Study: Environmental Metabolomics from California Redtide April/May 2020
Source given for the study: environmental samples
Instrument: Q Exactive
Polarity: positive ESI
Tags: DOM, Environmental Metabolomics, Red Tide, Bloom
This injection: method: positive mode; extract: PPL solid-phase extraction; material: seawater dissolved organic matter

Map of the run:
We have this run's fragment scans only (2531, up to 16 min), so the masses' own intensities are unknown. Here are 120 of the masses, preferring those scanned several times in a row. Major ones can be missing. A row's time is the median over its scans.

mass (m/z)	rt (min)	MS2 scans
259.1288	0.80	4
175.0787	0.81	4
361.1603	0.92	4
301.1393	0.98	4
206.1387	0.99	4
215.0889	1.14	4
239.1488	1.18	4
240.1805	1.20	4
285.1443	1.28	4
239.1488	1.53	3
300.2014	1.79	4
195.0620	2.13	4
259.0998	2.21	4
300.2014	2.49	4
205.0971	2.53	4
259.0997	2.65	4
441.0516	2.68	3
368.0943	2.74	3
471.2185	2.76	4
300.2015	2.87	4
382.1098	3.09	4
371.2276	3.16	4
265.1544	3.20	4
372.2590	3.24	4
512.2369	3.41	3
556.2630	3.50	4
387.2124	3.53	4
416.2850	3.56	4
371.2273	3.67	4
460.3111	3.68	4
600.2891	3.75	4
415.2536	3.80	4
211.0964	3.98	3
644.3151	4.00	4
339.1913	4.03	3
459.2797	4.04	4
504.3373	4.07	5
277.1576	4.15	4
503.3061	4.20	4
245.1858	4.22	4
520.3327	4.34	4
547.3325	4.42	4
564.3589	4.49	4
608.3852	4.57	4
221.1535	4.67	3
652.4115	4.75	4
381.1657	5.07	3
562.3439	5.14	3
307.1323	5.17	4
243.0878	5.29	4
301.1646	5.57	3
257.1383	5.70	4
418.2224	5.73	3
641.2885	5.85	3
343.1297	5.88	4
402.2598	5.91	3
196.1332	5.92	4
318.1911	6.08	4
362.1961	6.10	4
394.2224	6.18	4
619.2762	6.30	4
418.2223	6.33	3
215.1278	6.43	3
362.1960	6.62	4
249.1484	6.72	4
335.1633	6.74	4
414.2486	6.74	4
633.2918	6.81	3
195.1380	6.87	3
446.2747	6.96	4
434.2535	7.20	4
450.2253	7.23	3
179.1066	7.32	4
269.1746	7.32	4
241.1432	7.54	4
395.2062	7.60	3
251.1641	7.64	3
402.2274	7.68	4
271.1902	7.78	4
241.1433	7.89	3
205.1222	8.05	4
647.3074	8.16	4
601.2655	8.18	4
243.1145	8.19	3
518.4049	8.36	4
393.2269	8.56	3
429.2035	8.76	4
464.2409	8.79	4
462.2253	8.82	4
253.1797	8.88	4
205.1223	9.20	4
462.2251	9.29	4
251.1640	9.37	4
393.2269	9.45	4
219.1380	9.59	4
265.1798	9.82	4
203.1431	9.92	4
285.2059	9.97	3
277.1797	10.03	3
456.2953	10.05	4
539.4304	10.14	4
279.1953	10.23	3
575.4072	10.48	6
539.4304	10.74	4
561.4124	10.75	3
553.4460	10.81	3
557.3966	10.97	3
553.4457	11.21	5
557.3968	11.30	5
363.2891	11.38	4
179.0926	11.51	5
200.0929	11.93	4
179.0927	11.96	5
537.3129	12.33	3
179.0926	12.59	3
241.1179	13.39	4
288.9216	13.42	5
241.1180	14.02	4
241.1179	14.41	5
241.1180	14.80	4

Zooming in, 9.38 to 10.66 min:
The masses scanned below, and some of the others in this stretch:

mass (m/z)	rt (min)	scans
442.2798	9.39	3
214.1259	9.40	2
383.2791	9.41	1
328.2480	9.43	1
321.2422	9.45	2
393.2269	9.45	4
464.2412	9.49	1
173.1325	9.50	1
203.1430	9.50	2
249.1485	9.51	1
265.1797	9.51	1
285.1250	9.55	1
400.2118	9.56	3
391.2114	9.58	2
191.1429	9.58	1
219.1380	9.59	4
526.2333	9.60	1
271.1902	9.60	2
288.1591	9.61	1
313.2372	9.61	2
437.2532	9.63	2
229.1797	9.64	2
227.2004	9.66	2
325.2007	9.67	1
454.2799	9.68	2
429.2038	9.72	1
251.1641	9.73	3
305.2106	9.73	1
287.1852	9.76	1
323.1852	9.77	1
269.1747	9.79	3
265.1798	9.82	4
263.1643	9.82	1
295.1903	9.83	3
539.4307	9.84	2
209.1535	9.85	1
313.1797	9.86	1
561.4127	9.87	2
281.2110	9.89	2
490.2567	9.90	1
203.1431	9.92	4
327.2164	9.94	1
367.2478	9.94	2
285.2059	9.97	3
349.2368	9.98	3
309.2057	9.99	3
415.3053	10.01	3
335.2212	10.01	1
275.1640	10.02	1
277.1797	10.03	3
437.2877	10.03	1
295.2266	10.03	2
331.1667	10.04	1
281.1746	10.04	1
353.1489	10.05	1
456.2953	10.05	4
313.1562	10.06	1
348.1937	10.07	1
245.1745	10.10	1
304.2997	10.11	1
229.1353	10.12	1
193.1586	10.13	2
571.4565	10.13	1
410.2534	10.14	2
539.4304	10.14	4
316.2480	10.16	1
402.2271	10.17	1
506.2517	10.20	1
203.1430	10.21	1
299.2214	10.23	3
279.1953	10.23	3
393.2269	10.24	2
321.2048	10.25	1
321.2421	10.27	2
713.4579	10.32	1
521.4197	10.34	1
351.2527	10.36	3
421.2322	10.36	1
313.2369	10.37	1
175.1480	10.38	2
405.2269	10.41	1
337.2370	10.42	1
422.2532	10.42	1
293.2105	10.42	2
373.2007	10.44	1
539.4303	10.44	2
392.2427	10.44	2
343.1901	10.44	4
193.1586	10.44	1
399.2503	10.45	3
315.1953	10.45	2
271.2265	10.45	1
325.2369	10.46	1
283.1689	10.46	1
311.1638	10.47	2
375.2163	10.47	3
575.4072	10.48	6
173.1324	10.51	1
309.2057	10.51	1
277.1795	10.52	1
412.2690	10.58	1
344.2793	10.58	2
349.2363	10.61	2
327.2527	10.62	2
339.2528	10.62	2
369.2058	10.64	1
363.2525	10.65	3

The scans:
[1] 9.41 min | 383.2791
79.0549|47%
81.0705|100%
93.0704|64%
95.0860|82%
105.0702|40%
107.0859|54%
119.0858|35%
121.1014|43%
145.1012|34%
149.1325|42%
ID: Likely formula C22H38O5 ([M+H]+, ion C22H39O5+).
Peak assignments: 79.0549 C6H7+; 81.0705 C6H9+; 93.0704 C7H9+; 95.0860 C7H11+; 105.0702 C8H9+; 107.0859 C8H11+; 119.0858 C9H11+; 149.1325 C11H17+

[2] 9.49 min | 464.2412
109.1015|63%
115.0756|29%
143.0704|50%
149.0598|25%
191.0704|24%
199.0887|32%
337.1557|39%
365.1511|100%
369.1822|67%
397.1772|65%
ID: Fragments with one fitting formula: 143.0704 C7H11O3+, 115.0756 C6H11O2+, 109.1015 C8H13+. Candidate ion formulas, none certain: C21H39NO8P+ 0.30. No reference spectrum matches.

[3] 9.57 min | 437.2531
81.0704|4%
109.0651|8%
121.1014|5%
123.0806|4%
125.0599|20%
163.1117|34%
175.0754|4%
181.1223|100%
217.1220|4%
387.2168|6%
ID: Likely formula C24H36O7 ([M+H]+, ion C24H37O7+).
Peak assignments: 81.0704 C6H9+; 109.0651 C7H9O+; 125.0599 C7H9O2+; 163.1117 C11H15O+; 175.0754 C11H11O2+; 181.1223 C11H17O2+; 217.1220 C14H17O2+; 387.2168 C23H31O5+

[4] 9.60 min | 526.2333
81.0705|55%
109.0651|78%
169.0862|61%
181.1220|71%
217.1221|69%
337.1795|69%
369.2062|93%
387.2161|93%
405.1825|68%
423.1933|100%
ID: Fragments with one fitting formula: 169.0862 C9H13O3+, 109.0651 C7H9O+. Candidate ion formulas, none certain: C31H32N3O5+ 0.39. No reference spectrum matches.

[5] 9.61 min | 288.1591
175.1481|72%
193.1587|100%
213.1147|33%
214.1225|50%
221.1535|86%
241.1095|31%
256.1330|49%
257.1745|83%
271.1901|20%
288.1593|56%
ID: Likely formula C17H21NO3 ([M+H]+, ion C17H22NO3+).
Peak assignments: 175.1481 C13H19+; 213.1147 C14H15NO+•; 214.1225 C14H16NO+ loss of C3H6O2; 221.1535 C14H21O2+ loss of C3HNO; 241.1095 C15H15NO2+•; 256.1330 C16H18NO2+ loss of CH4O; 288.1593 precursor

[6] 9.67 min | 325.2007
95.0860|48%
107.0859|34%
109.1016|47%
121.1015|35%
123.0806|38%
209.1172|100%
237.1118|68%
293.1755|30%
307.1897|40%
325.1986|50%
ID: Precursor loses H2O to 307.1897, CH4O to 293.1755. Fragments with one fitting formula: 109.1016 C8H13+, 107.0859 C8H11+, 95.0860 C7H11+. Formula: undetermined. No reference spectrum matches.

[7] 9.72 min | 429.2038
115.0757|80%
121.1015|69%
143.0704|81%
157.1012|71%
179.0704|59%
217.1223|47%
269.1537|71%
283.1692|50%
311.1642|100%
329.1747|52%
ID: Candidate ion formulas, none certain: C21H34O7P+ 0.77. Top candidate: [M+H]+ of C21H33O7P. Assuming C21H34O7P+: peaks explained: 329.1747 C20H25O4+, 311.1642 C20H23O3+, 283.1692 C19H23O2+, 269.1537 C18H21O2+, 217.1223 C14H17O2+, 179.0704 C10H11O3+, 157.1012 C12H13+, 143.0704 C7H11O3+, 115.0757 C6H11O2+. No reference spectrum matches.

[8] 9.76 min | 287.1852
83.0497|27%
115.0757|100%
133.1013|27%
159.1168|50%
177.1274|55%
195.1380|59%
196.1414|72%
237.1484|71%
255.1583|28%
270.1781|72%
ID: Likely formula C15H26O5 ([M+H]+, ion C15H27O5+).
Peak assignments: 83.0497 C5H7O+; 115.0757 C6H11O2+; 159.1168 C12H15+; 177.1274 C12H17O+; 195.1380 C12H19O2+ loss of C3H8O3; 237.1484 C14H21O3+

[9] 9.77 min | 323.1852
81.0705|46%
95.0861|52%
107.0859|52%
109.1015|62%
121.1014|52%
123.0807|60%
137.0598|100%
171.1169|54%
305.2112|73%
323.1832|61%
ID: Fragments with one fitting formula: 171.1169 C13H15+, 137.0598 C8H9O2+, 109.1015 C8H13+, 107.0859 C8H11+, 95.0861 C7H11+. Formula: undetermined. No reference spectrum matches.

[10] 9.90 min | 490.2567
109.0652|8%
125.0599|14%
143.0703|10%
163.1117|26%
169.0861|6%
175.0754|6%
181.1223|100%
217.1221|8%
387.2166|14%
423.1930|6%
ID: Fragments with one fitting formula: 169.0861 C9H13O3+, 163.1117 C11H15O+, 143.0703 C7H11O3+, 125.0599 C7H9O2+, 109.0652 C7H9O+. Candidate ion formulas, none certain: C23H41NO8P+ 0.20. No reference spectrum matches.

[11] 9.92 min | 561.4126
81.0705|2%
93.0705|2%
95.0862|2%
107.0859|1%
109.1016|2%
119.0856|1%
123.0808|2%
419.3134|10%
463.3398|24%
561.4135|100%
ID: Fragments with one fitting formula: 119.0856 C9H11+, 109.1016 C8H13+, 107.0859 C8H11+. Formula: undetermined. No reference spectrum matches.

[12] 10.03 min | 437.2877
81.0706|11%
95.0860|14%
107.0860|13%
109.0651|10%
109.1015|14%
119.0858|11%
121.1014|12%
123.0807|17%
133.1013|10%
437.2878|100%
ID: Fragments with one fitting formula: 119.0858 C9H11+, 109.1015 C8H13+, 109.0651 C7H9O+, 107.0860 C8H11+, 95.0860 C7H11+. Formula: undetermined. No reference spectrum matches.

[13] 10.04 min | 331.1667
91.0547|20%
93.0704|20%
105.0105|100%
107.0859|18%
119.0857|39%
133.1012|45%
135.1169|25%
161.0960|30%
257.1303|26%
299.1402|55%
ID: Precursor loses CH4O to 299.1402. Fragments with one fitting formula: 161.0960 C11H13O+, 135.1169 C10H15+, 119.0857 C9H11+, 107.0859 C8H11+, 93.0704 C7H9+, 91.0547 C7H7+. Formula: undetermined. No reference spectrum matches.

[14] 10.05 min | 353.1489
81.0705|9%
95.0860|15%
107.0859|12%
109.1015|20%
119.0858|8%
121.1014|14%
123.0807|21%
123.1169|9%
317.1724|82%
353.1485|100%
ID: Likely formula C17H27ClO4 ([M+Na]+, ion C17H27ClNaO4+).
Peak assignments: 81.0705 C6H9+; 95.0860 C7H11+; 107.0859 C8H11+; 109.1015 C8H13+; 119.0858 C9H11+; 123.1169 C9H15+; 317.1724 C17H26NaO4+ loss of HCl; 353.1485 precursor

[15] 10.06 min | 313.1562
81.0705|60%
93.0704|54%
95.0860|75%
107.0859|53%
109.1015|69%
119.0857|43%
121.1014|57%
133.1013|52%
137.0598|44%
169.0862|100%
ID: Candidate ion formulas, none certain: C16H26O4P+ 0.59. Top candidate: [M+H]+ of C16H25O4P. Assuming C16H26O4P+: assigned ions: 119.0857 C9H11+, 109.1015 C8H13+, 107.0859 C8H11+, 95.0860 C7H11+, 93.0704 C7H9+, 81.0705 C6H9+. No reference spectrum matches.

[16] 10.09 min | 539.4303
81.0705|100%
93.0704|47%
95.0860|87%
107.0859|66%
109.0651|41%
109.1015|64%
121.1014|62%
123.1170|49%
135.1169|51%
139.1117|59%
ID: Fragments with one fitting formula: 139.1117 C9H15O+, 135.1169 C10H15+, 123.1170 C9H15+, 109.1015 C8H13+, 109.0651 C7H9O+, 107.0859 C8H11+, 95.0860 C7H11+, 93.0704 C7H9+, 81.0705 C6H9+. Formula: undetermined. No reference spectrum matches.

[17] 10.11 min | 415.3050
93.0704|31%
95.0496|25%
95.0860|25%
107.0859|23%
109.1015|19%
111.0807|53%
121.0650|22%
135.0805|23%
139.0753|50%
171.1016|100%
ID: Tentative composition C23H43O6+.
Peak assignments: 93.0704 C7H9+; 95.0496 C6H7O+; 95.0860 C7H11+; 107.0859 C8H11+; 109.1015 C8H13+; 111.0807 C7H11O+; 121.0650 C8H9O+; 135.0805 C9H11O+; 139.0753 C8H11O2+; 171.1016 C9H15O3+

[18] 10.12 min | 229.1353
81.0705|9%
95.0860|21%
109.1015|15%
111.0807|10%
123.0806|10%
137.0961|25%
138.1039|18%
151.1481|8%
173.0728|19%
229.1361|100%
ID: Likely formula C13H21ClO ([M+H]+, ion C13H22ClO+).
Peak assignments: 81.0705 C6H9+; 95.0860 C7H11+; 109.1015 C8H13+; 111.0807 C7H11O+; 137.0961 C9H13O+ loss of C4H9Cl; 151.1481 C11H19+ loss of C2H3ClO; 173.0728 C9H14ClO+ loss of C4H8; 229.1361 precursor

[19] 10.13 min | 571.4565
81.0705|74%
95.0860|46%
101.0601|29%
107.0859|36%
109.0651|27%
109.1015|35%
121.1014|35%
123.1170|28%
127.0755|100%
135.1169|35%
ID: Fragments with one fitting formula: 135.1169 C10H15+, 127.0755 C7H11O2+, 123.1170 C9H15+, 109.1015 C8H13+, 109.0651 C7H9O+, 107.0859 C8H11+, 101.0601 C5H9O2+, 95.0860 C7H11+, 81.0705 C6H9+. Formula: undetermined. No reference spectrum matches.

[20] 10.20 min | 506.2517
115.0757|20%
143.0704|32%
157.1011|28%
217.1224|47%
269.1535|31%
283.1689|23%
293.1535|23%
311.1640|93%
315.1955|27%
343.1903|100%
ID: Fragments with one fitting formula: 157.1011 C12H13+, 143.0704 C7H11O3+, 115.0757 C6H11O2+. Formula: undetermined. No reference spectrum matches.

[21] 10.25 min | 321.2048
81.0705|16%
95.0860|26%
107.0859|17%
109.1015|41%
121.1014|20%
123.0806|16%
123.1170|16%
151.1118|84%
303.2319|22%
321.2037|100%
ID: Tentative composition C17H30NaO4+.
Peak assignments: 81.0705 C6H9+; 95.0860 C7H11+; 107.0859 C8H11+; 109.1015 C8H13+; 123.1170 C9H15+; 151.1118 C10H15O+; 321.2037 precursor

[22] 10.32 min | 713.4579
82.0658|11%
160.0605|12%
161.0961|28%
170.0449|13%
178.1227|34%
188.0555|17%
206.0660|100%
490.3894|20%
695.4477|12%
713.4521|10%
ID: Tentative composition C37H65N2O11+.
Peak assignments: 82.0658 C5H8N+; 160.0605 C6H10NO4+; 161.0961 C11H13O+; 170.0449 C7H8NO4+; 178.1227 C11H16NO+; 188.0555 C7H10NO5+; 206.0660 C7H12NO6+; 490.3894 C30H52NO4+; 695.4477 C37H63N2O10+ loss of H2O; 713.4521 precursor

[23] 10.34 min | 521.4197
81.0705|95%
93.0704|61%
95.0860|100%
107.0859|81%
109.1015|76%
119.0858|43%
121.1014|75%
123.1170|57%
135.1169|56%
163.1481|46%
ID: Likely formula C32H56O5 ([M+H]+, ion C32H57O5+).
Peak assignments: 81.0705 C6H9+; 93.0704 C7H9+; 95.0860 C7H11+; 107.0859 C8H11+; 109.1015 C8H13+; 119.0858 C9H11+; 123.1170 C9H15+; 135.1169 C10H15+; 163.1481 C12H19+

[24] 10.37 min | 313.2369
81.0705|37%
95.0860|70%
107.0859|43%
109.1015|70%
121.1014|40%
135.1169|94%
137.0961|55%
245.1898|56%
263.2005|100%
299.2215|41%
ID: Likely formula C18H32O4 ([M+H]+, ion C18H33O4+).
Peak assignments: 81.0705 C6H9+; 95.0860 C7H11+; 107.0859 C8H11+; 109.1015 C8H13+; 135.1169 C10H15+; 137.0961 C9H13O+; 245.1898 C17H25O+; 263.2005 C17H27O2+; 299.2215 C17H31O4+ loss of CH2

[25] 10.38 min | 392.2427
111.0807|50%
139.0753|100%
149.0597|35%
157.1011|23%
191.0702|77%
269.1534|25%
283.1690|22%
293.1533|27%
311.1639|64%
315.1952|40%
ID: Likely formula C22H30O5 ([M+NH4]+, ion C22H34NO5+).
Candidates for C22H30O5 [M+NH4]+, with the chance of each: COC(=O)C(C(=O)OC)C(C)=CC=CC(=O)C=CC1C(C)=CCCC1(C)C: 0.09; COC1=CC(C)C2CC3OC(=O)CC4C(C)=C(OC)CC(C2(C)C1=O)C34C: 0.04; something else: 0.87
Peak assignments: 111.0807 C7H11O+; 139.0753 C8H11O2+; 149.0597 C9H9O2+; 157.1011 C12H13+; 191.0702 C11H11O3+; 283.1690 C19H23O2+; 293.1533 C20H21O2+; 311.1639 C20H23O3+; 315.1952 C20H27O3+ loss of C2H7NO2

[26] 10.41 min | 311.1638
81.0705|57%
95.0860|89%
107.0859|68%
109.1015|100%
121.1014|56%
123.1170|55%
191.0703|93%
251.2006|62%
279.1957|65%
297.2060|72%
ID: Composition C20H23O3+; not identified further.
Peak assignments: 81.0705 C6H9+; 95.0860 C7H11+; 107.0859 C8H11+; 109.1015 C8H13+; 123.1170 C9H15+; 191.0703 C11H11O3+

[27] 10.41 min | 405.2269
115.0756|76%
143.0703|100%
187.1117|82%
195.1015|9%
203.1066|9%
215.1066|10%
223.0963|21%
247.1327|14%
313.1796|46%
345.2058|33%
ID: Composition C23H33O6+; not identified further.
Peak assignments: 115.0756 C6H11O2+; 143.0703 C7H11O3+; 187.1117 C13H15O+; 195.1015 C11H15O3+; 203.1066 C13H15O2+; 215.1066 C14H15O2+; 223.0963 C12H15O4+; 247.1327 C15H19O3+; 313.1796 C20H25O3+ loss of C3H8O3; 345.2058 C21H29O4+ loss of C2H4O2

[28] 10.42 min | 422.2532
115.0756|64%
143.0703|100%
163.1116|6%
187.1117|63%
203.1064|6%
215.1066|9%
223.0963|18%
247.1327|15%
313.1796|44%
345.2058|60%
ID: Likely formula C23H32O6 ([M+NH4]+, ion C23H36NO6+).
Peak assignments: 115.0756 C6H11O2+; 143.0703 C7H11O3+; 163.1116 C11H15O+; 187.1117 C13H15O+; 203.1064 C13H15O2+; 215.1066 C14H15O2+; 223.0963 C12H15O4+; 247.1327 C15H19O3+; 313.1796 C20H25O3+; 345.2058 C21H29O4+ loss of C2H7NO2

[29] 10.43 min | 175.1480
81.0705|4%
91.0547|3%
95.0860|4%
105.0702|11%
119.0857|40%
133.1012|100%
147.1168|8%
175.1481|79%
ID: Composition C13H19+; not identified further.
Peak assignments: 95.0860 C7H11+ loss of C6H8; 105.0702 C8H9+ loss of C5H10; 119.0857 C9H11+ loss of C4H8; 147.1168 C11H15+ loss of C2H4; 175.1481 precursor

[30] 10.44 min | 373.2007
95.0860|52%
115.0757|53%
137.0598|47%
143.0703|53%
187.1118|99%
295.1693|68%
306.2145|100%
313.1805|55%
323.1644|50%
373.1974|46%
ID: Composition C22H29O5+; not identified further.
Peak assignments: 95.0860 C7H11+; 115.0757 C6H11O2+; 137.0598 C8H9O2+; 143.0703 C7H11O3+; 187.1118 C13H15O+; 295.1693 C20H23O2+ loss of C2H6O3; 313.1805 C20H25O3+ loss of C2H4O2; 323.1644 C21H23O3+; 373.1974 precursor

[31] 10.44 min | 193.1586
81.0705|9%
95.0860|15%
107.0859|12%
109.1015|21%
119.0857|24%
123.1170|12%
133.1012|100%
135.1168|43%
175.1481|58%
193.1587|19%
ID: Likely formula C13H20O ([M+H]+, ion C13H21O+).
Candidates for C13H20O [M+H]+, with the chance of each: Ionone, CC(=O)C=CC1C(C)=CCCC1(C)C: 0.09; 1-(3-methyl-6-prop-1-en-2-ylcyclohex-2-en-1-yl)propan-2-one, C=C(C)C1CCC(C)=CC1CC(C)=O: 0.05; pseudoionone, CC(=O)C=CC=C(C)CCC=C(C)C: 0.04; something else: 0.82
Peak assignments: 81.0705 C6H9+; 95.0860 C7H11+ loss of C6H10O; 107.0859 C8H11+ loss of C5H10O; 109.1015 C8H13+ loss of C5H8O; 119.0857 C9H11+ loss of C4H10O; 123.1170 C9H15+ loss of C4H6O; 135.1168 C10H15+ loss of C3H6O; 175.1481 C13H19+ loss of H2O; 193.1587 precursor

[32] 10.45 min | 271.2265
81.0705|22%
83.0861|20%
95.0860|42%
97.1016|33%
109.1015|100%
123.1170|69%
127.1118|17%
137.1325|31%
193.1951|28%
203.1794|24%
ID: Composition C16H31O3+; not identified further.
Peak assignments: 81.0705 C6H9+; 83.0861 C6H11+; 95.0860 C7H11+; 97.1016 C7H13+; 109.1015 C8H13+; 123.1170 C9H15+; 127.1118 C8H15O+; 137.1325 C10H17+; 193.1951 C14H25+ loss of C2H6O3; 203.1794 C15H23+

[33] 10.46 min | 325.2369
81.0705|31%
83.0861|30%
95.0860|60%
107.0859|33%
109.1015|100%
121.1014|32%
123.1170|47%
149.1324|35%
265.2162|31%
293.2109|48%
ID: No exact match. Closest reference: FA 18:2;O3 ([M+H-H2O]+ 311.2217), shifted by +14.0157 (+CH2). (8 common, 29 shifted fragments) That gives C19H33O4+. The formula is firmer than the structure.
Peak assignments: 81.0705 C6H9+; 83.0861 C6H11+; 95.0860 C7H11+; 107.0859 C8H11+; 109.1015 C8H13+; 123.1170 C9H15+; 149.1324 C11H17+; 293.2109 C18H29O3+ loss of CH4O

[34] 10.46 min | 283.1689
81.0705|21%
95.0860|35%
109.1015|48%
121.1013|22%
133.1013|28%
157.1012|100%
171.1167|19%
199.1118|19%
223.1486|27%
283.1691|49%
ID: Composition C19H23O2+; not identified further.
Peak assignments: 81.0705 C6H9+; 95.0860 C7H11+; 109.1015 C8H13+; 157.1012 C12H13+; 171.1167 C13H15+; 199.1118 C14H15O+ loss of C5H8O; 223.1486 C17H19+ loss of C2H4O2; 283.1691 precursor

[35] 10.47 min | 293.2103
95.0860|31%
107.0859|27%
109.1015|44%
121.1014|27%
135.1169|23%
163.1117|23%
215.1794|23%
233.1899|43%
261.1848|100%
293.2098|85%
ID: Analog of Methyl jasmonate (CCC=CCC1C(=O)CCC1CC(=O)OC); mass difference +68.0626, +C5H8. (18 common, 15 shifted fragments) That gives C18H28O3 ([M+H]+). The scaffold is a hypothesis.
Peak assignments: 95.0860 C7H11+; 107.0859 C8H11+; 109.1015 C8H13+; 135.1169 C10H15+; 163.1117 C11H15O+; 215.1794 C16H23+ loss of C2H6O3; 233.1899 C16H25O+ loss of C2H4O2; 261.1848 C17H25O2+ loss of CH4O; 293.2098 precursor

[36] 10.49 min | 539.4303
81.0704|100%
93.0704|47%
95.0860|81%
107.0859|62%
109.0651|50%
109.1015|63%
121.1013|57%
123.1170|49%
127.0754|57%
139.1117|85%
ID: Tentative composition C32H59O6+. Another ion of the same compound would help confirm this.
Peak assignments: 81.0704 C6H9+; 93.0704 C7H9+; 95.0860 C7H11+; 107.0859 C8H11+; 109.0651 C7H9O+; 109.1015 C8H13+; 123.1170 C9H15+; 127.0754 C7H11O2+; 139.1117 C9H15O+

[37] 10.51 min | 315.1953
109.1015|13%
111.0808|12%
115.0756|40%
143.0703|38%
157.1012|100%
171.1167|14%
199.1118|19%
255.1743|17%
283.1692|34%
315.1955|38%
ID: Composition C20H27O3+; not identified further.
Peak assignments: 109.1015 C8H13+; 111.0808 C7H11O+; 115.0756 C6H11O2+; 143.0703 C7H11O3+; 157.1012 C12H13+; 171.1167 C13H15+; 199.1118 C14H15O+; 255.1743 C18H23O+ loss of C2H4O2; 283.1692 C19H23O2+ loss of CH4O; 315.1955 precursor

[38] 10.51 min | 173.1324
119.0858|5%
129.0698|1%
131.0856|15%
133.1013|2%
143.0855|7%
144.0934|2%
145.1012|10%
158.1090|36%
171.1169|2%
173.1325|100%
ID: Composition C13H17+; not identified further.
Peak assignments: 119.0858 C9H11+ loss of C4H6; 131.0856 C10H11+ loss of C3H6; 143.0855 C11H11+ loss of C2H6; 158.1090 C12H14+•; 173.1325 precursor

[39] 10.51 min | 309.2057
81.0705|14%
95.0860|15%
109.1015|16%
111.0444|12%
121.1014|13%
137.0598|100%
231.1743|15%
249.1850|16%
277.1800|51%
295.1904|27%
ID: Likely formula C18H28O4 ([M+H]+, ion C18H29O4+).
Peak assignments: 81.0705 C6H9+; 95.0860 C7H11+; 109.1015 C8H13+; 111.0444 C6H7O2+; 137.0598 C8H9O2+; 231.1743 C16H23O+ loss of C2H6O3; 249.1850 C16H25O2+ loss of C2H4O2; 277.1800 C17H25O3+ loss of CH4O; 295.1904 C17H27O4+ loss of CH2

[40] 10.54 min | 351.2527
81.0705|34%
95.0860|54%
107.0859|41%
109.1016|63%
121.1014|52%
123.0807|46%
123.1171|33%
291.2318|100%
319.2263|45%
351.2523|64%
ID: Composition C21H35O4+; not identified further.
Peak assignments: 81.0705 C6H9+; 95.0860 C7H11+; 107.0859 C8H11+; 109.1016 C8H13+; 123.1171 C9H15+; 291.2318 C19H31O2+ loss of C2H4O2; 319.2263 C20H31O3+ loss of CH4O; 351.2523 precursor

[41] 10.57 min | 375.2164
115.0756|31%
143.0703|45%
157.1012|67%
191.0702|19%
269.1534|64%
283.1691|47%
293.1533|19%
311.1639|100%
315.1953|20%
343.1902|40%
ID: Composition C22H31O5+; not identified further.
Peak assignments: 115.0756 C6H11O2+; 143.0703 C7H11O3+; 157.1012 C12H13+; 191.0702 C11H11O3+; 269.1534 C18H21O2+; 283.1691 C19H23O2+ loss of C3H8O3; 293.1533 C20H21O2+; 311.1639 C20H23O3+; 315.1953 C20H27O3+ loss of C2H4O2; 343.1902 C21H27O4+ loss of CH4O

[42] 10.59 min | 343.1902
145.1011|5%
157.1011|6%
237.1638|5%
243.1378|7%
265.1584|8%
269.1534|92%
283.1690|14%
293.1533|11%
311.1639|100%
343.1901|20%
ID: Composition C21H27O4+; not identified further.
Peak assignments: 157.1011 C12H13+; 237.1638 C18H21+; 243.1378 C16H19O2+; 265.1584 C19H21O+ loss of C2H6O3; 269.1534 C18H21O2+ loss of C3H6O2; 283.1690 C19H23O2+ loss of C2H4O2; 293.1533 C20H21O2+; 311.1639 C20H23O3+ loss of CH4O; 343.1901 precursor

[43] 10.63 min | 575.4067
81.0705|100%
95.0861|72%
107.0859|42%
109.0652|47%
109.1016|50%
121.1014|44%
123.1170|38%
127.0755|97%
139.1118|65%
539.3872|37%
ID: Precursor loses 2 H2O to 539.3872. Fragments with one fitting formula: 139.1118 C9H15O+, 127.0755 C7H11O2+, 123.1170 C9H15+, 109.1016 C8H13+, 109.0652 C7H9O+, 107.0859 C8H11+, 95.0861 C7H11+. Formula: undetermined. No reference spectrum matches.

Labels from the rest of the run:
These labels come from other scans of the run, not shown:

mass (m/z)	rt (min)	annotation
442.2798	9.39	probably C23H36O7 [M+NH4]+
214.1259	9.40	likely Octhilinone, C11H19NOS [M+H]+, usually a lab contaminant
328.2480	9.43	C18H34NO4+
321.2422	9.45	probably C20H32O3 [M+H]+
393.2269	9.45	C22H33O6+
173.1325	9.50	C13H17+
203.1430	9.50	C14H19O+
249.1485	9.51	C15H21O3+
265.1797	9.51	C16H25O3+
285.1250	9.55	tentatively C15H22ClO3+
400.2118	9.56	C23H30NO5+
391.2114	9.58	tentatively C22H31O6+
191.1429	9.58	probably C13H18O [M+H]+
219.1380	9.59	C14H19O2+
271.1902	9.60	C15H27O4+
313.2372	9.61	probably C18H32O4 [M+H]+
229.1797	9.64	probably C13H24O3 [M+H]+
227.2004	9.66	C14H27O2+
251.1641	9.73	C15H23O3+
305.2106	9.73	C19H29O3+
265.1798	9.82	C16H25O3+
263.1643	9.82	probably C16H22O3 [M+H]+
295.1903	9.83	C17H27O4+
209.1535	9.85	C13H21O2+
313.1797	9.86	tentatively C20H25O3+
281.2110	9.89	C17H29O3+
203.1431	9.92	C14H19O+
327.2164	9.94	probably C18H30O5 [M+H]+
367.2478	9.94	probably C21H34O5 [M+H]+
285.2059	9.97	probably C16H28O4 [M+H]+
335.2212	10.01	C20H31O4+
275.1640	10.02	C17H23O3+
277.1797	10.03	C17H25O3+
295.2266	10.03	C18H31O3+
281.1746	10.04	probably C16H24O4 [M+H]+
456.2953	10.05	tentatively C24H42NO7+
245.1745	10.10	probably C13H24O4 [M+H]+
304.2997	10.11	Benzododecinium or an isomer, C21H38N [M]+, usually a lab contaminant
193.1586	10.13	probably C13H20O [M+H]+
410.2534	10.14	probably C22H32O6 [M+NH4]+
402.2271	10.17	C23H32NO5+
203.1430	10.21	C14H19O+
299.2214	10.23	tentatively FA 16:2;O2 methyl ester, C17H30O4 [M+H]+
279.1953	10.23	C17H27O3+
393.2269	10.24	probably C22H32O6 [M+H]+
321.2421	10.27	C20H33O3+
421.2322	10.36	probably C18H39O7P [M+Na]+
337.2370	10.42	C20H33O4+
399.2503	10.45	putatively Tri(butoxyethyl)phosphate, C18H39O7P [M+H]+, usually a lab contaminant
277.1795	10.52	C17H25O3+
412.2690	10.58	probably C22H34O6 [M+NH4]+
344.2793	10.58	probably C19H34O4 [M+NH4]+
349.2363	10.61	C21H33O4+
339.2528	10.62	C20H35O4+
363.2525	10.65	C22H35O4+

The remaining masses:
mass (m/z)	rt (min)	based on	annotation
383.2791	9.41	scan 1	probably C22H38O5 [M+H]+
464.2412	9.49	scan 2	no label
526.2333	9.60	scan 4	no label
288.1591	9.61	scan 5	probably C17H21NO3 [M+H]+
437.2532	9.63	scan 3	probably C24H36O7 [M+H]+
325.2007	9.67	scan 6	no label
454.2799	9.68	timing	probably [M+NH4]+ of the molecule that gives 437.2532 (C24H36O7)
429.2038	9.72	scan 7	no label
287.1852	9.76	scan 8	probably C15H26O5 [M+H]+
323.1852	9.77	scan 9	no label
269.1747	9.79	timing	probably [M+H-H2O]+ of the molecule that gives 287.1852 (C15H26O5)
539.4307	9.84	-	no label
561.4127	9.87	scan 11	no label
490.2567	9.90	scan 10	no label
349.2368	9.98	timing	probably [M+H-H2O]+ of the molecule that gives 367.2478 (C21H34O5)
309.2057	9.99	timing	probably [M+H-H2O]+ of the molecule that gives 327.2164 (C18H30O5)
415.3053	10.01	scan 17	tentatively C23H43O6+
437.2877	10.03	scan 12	no label
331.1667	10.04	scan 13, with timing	probably [M+H]+ of the molecule that gives 353.1489 (C17H27ClO4)
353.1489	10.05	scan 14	probably C17H27ClO4 [M+Na]+
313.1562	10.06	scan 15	no label
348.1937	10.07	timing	probably [M+NH4]+ of the molecule that gives 353.1489 (C17H27ClO4)
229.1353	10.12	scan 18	probably C13H21ClO [M+H]+
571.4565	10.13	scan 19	no label
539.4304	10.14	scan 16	no label
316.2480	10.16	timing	probably [M+NH4]+ of the molecule that gives 299.2214 (tentatively FA 16:2;O2 methyl ester)
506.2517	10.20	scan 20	no label
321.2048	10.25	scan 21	tentatively C17H30NaO4+
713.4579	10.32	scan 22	tentatively C37H65N2O11+
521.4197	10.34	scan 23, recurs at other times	probably C32H56O5 [M+H]+ (perhaps background, or a peak's tail)
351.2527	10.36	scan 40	C21H35O4+
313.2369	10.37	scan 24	probably C18H32O4 [M+H]+
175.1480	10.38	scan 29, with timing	probably [M+H-H2O]+ of the molecule that gives 193.1586 (C13H20O)
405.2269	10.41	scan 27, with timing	probably [M+H]+ of the molecule that gives 422.2532 (C23H32O6)
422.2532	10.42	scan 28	probably C23H32O6 [M+NH4]+
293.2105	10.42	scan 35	probably C18H28O3 [M+H]+
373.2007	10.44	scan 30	C22H29O5+
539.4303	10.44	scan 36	tentatively C32H59O6+
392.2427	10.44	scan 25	probably C22H30O5 [M+NH4]+
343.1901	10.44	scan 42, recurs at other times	C21H27O4+ (perhaps background, or a peak's tail)
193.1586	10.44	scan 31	probably C13H20O [M+H]+
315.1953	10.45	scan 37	C20H27O3+
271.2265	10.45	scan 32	C16H31O3+
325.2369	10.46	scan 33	C19H33O4+
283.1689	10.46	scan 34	C19H23O2+
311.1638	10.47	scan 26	C20H23O3+
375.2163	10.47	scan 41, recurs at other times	C22H31O5+ (perhaps background, or a peak's tail)
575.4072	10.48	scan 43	no label
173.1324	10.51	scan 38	C13H17+
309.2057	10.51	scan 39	probably C18H28O4 [M+H]+
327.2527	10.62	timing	probably [M+H]+ of the molecule that gives 344.2793 (C19H34O4)
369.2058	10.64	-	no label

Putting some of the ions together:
- At 9.63 min, 2 masses probably come from one molecule, C24H36O7: 437.2532 [M+H]+ and 454.2799 [M+NH4]+.
- At 9.76 min, 2 masses probably come from one molecule, C15H26O5: 287.1852 [M+H]+ and 269.1747 [M+H-H2O]+.
- At 9.94 min, 2 masses probably come from one molecule, C18H30O5: 327.2164 [M+H]+ and 309.2057 [M+H-H2O]+.
- At 9.94 min, 2 masses probably come from one molecule, C21H34O5: 367.2478 [M+H]+ and 349.2368 [M+H-H2O]+.
- At 10.05 min, 3 masses probably come from one molecule, C17H27ClO4: 353.1489 [M+Na]+, 331.1667 [M+H]+ and 348.1937 [M+NH4]+.
- At 10.23 min, 2 masses probably come from one molecule, tentatively FA 16:2;O2 methyl ester (C17H30O4): 299.2214 [M+H]+ and 316.2480 [M+NH4]+.
- At 10.42 min, 2 masses probably come from one molecule, C23H32O6: 422.2532 [M+NH4]+ and 405.2269 [M+H]+.
- At 10.44 min, 2 masses probably come from one molecule, C13H20O: 193.1586 [M+H]+ and 175.1480 [M+H-H2O]+.
- At 10.58 min, 2 masses probably come from one molecule, C19H34O4: 344.2793 [M+NH4]+ and 327.2527 [M+H]+.